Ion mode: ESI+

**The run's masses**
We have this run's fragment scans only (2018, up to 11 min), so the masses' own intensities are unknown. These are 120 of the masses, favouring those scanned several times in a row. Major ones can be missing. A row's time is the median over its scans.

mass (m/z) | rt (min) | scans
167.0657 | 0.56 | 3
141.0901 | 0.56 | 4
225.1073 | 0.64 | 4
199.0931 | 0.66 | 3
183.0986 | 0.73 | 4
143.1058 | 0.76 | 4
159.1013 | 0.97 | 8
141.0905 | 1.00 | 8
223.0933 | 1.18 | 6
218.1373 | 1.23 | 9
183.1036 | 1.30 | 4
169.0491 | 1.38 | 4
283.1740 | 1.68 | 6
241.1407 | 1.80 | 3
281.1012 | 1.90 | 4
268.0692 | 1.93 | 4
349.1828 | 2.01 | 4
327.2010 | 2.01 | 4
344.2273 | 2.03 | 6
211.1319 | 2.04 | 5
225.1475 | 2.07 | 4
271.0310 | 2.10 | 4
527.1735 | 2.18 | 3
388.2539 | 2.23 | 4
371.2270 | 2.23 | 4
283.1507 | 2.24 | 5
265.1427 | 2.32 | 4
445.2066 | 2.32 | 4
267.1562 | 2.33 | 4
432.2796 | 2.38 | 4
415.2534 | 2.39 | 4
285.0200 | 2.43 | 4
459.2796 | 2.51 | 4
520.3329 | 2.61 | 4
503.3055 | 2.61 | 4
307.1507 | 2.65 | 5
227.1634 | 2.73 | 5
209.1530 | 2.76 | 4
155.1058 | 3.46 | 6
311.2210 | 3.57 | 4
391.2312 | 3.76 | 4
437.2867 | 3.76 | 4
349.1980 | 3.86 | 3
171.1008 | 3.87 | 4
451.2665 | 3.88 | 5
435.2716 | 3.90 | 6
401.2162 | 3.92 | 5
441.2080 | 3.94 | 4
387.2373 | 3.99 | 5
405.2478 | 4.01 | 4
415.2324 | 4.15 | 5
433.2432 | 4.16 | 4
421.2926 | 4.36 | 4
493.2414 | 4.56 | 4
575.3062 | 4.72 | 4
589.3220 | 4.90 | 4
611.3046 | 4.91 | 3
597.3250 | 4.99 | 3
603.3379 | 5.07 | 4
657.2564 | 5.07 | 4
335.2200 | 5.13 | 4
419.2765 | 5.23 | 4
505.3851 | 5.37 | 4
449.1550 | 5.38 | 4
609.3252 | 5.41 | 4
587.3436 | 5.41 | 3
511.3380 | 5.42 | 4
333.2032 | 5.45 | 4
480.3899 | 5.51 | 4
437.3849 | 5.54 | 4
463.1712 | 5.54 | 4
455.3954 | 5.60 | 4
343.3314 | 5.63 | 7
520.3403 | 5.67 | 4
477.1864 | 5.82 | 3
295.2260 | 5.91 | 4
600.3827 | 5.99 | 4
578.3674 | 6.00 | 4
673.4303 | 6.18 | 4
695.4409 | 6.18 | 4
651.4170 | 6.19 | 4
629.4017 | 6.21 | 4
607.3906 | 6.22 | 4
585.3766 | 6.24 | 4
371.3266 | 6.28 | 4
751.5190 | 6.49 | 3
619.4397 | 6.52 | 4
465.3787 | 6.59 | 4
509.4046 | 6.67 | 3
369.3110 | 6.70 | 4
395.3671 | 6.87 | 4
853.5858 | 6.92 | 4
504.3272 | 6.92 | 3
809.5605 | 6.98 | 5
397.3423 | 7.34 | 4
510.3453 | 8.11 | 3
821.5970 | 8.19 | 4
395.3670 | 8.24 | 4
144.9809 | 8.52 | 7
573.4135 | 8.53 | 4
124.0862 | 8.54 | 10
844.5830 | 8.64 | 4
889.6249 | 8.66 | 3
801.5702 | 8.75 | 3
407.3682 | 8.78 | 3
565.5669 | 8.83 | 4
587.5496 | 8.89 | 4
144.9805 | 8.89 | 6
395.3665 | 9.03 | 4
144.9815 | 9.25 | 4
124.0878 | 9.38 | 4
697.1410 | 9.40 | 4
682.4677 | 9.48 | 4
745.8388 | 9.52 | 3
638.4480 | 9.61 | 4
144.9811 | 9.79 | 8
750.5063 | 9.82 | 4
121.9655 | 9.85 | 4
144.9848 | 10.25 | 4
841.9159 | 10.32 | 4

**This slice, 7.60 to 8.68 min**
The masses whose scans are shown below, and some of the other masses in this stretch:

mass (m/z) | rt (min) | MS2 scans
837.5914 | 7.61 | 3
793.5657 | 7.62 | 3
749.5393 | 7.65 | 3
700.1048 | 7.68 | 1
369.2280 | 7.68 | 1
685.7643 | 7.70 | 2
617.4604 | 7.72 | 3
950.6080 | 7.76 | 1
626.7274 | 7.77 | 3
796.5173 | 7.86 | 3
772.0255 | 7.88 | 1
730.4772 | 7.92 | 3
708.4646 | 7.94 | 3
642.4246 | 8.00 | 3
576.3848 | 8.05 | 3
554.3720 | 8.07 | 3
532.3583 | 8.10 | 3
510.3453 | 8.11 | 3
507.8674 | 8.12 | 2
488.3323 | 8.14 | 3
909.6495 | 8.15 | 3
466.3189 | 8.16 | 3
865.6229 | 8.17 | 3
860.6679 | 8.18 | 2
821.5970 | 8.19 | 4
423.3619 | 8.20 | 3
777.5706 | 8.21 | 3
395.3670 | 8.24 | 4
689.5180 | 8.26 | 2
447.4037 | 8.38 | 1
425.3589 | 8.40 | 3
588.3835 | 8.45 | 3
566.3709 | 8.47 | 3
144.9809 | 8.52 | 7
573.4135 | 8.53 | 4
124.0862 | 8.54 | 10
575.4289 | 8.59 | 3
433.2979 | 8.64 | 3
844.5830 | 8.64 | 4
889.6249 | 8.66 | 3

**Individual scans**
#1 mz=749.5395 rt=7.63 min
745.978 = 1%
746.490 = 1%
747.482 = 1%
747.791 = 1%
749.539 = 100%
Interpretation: Best ion formula, uncertain: C38H78NaO12+. Another ion of the same compound would help confirm this.

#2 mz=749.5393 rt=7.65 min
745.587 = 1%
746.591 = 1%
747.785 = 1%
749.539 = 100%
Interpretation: Best ion formula, uncertain: C38H78NaO12+. Another ion of the same compound would help confirm this.

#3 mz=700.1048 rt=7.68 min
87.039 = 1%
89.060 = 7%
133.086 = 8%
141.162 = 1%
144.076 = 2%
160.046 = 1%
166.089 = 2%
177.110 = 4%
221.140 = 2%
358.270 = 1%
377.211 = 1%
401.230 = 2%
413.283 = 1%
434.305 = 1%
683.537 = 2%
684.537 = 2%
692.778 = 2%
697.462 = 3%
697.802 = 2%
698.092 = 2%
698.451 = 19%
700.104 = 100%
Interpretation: By mass alone: 144.076 C5H10N3O2+, 133.086 C6H13O3+, 89.060 C4H9O2+. Possible markers: 133.086 (polyethylene glycol unit), 89.060 (polyethylene glycol unit).

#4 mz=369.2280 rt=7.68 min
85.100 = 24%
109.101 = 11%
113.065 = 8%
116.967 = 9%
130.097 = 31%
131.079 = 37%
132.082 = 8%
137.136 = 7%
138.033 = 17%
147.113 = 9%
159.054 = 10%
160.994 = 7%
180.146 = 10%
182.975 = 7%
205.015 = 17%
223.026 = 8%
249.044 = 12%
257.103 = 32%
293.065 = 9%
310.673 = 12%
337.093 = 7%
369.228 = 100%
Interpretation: By mass alone: 130.097 C5H12N3O+, 109.101 C8H13+.

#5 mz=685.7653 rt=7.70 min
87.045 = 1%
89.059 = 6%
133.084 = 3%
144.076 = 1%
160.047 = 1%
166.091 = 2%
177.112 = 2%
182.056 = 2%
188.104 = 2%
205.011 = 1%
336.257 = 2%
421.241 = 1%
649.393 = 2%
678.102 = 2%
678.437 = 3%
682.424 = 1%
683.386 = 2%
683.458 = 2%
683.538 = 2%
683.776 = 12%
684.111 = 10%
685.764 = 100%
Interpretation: By mass alone: 144.076 C5H10N3O2+, 89.059 C4H9O2+. Possible markers: 89.059 (polyethylene glycol unit).

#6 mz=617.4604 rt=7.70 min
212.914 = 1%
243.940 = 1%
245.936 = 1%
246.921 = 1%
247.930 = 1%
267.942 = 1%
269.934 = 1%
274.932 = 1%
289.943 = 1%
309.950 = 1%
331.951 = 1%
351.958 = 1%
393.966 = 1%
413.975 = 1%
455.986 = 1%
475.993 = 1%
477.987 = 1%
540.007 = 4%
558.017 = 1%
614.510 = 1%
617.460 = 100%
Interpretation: Best ion formula, uncertain: C32H66NaO9+. Another ion of the same compound would help confirm this.

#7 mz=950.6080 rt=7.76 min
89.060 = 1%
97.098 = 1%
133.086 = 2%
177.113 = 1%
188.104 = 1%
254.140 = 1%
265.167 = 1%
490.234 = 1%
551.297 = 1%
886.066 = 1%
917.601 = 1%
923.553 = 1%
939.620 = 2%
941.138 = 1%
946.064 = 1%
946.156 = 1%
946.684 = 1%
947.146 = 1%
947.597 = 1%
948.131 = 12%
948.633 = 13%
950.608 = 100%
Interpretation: By mass alone: 133.086 C6H13O3+, 89.060 C4H9O2+. Possible markers: 133.086 (polyethylene glycol unit).

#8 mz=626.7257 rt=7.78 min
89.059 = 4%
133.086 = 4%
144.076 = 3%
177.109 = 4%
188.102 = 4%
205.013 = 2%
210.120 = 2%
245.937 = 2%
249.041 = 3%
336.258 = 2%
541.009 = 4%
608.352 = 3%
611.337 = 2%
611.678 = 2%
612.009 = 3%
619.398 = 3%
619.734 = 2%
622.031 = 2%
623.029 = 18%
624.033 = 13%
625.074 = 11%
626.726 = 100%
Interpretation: By mass alone: 144.076 C5H10N3O2+, 133.086 C6H13O3+, 89.059 C4H9O2+. Possible markers: 133.086 (polyethylene glycol unit), 89.059 (polyethylene glycol unit).

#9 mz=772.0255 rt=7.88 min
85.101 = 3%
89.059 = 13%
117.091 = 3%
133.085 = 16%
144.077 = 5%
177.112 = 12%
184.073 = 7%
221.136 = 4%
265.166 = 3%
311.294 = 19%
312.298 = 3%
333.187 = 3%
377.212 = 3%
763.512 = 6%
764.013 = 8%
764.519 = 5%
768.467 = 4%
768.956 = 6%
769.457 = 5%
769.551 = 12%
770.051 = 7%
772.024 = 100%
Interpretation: By mass alone: 117.091 C6H13O2+, 89.059 C4H9O2+, 85.101 C6H13+. Possible markers: 89.059 (polyethylene glycol unit).

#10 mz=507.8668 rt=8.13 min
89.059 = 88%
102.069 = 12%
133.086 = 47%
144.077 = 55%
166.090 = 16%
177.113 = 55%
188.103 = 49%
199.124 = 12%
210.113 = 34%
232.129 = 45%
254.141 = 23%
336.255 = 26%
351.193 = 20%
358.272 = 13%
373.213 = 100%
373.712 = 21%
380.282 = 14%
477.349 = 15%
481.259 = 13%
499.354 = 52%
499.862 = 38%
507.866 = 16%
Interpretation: By mass alone: 89.059 C4H9O2+. Possible markers: 89.059 (polyethylene glycol unit).

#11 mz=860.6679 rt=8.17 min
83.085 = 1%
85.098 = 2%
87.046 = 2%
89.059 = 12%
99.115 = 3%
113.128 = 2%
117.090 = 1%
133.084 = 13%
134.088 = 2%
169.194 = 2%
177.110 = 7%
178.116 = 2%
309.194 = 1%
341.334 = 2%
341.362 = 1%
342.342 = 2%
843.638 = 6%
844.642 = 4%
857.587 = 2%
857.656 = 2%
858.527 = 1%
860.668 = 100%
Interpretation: Best ion formula, uncertain: C44H94NO14+. Another ion of the same compound would help confirm this.

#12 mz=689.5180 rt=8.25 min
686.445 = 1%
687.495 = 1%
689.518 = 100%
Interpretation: Composition C36H74NaO10+; not identified further. Another ion of the same compound would help confirm this.

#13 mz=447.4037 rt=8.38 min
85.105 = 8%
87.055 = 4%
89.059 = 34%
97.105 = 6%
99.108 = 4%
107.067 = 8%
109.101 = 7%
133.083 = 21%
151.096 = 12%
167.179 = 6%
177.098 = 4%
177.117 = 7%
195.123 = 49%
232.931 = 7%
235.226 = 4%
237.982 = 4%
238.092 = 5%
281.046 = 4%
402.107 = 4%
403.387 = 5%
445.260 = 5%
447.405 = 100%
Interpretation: Best ion formula, uncertain: C26H55O5+.
Annotated peaks: 447.405: precursor | 195.123: C8H19O5+ | 167.179: C12H23+ | 151.096: C6H15O4+ | 109.101: C8H13+
Candidates for C26H54O5 [M+H]+, with the chance of each: 2-[2-[2-(2-octadecoxyethoxy)ethoxy]ethoxy]ethanol, CCCCCCCCCCCCCCCCCCOCCOCCOCCOCCO (0.27) | other (0.73)

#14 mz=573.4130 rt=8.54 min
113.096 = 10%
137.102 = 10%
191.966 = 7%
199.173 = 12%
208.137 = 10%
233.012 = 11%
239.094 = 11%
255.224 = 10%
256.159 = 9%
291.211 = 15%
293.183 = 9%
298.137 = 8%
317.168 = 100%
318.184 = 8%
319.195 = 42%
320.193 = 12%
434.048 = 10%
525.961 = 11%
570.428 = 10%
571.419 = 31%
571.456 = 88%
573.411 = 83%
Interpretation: Best ion formula, uncertain: C33H58NaO6+. A better scan would help confirm this. Some main peaks are unassigned, so the spectrum may be mixed.

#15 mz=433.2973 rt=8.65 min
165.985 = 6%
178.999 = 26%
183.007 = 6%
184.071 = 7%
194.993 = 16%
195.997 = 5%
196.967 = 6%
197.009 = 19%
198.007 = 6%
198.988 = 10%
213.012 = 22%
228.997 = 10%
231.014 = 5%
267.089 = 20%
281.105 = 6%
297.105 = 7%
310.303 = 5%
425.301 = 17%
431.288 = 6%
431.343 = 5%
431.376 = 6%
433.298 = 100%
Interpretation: Not annotated.

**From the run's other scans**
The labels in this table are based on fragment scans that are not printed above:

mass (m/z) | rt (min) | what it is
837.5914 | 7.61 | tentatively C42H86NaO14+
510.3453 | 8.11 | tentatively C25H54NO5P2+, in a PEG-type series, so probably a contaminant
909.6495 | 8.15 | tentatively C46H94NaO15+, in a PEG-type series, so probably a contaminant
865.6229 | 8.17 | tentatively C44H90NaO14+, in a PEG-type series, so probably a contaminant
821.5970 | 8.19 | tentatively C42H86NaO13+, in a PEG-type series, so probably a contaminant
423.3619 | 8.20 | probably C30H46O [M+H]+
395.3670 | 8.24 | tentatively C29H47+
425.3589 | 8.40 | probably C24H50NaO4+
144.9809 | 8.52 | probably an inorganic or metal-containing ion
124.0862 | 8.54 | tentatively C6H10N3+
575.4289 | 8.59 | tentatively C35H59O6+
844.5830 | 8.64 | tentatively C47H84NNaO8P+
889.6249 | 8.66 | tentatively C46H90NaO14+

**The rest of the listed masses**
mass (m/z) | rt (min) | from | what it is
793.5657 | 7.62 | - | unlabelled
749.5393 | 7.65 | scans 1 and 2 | tentatively C38H78NaO12+
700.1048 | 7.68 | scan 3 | unlabelled
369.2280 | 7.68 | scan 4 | unlabelled
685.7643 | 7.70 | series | likely a PEG-type polymer or detergent, one of a series 44.026 Da apart in neutral mass
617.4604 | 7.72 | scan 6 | tentatively C32H66NaO9+
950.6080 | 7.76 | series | likely a PEG-type polymer or detergent, one of a series 44.026 Da apart in neutral mass
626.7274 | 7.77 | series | likely a PEG-type polymer or detergent, one of a series 44.026 Da apart in neutral mass
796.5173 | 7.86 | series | likely a PEG-type polymer or detergent, one of a series 44.026 Da apart in neutral mass
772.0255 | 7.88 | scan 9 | unlabelled
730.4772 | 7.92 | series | likely a PEG-type polymer or detergent, one of a series 44.026 Da apart in neutral mass
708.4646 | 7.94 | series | likely a PEG-type polymer or detergent, one of a series 44.026 Da apart in neutral mass
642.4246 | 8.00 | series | likely a PEG-type polymer or detergent, one of a series 44.026 Da apart in neutral mass
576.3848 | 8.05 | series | likely a PEG-type polymer or detergent, one of a series 44.026 Da apart in neutral mass
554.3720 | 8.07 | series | likely a PEG-type polymer or detergent, one of a series 44.026 Da apart in neutral mass
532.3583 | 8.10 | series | likely a PEG-type polymer or detergent, one of a series 44.026 Da apart in neutral mass
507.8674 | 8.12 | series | likely a PEG-type polymer or detergent, one of a series 44.026 Da apart in neutral mass
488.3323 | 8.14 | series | likely a PEG-type polymer or detergent, one of a series 44.026 Da apart in neutral mass
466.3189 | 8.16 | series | likely a PEG-type polymer or detergent, one of a series 44.026 Da apart in neutral mass
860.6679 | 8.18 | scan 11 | tentatively C44H94NO14+
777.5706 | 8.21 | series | likely a PEG-type polymer or detergent, one of a series 44.026 Da apart in neutral mass
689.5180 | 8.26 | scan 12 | probably C36H74NaO10+, in a PEG-type series, so probably a contaminant
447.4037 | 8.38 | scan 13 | tentatively C26H55O5+
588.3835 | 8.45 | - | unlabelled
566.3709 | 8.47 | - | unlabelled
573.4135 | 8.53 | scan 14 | tentatively C33H58NaO6+ (the spectrum may be mixed)
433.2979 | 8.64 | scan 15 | unlabelled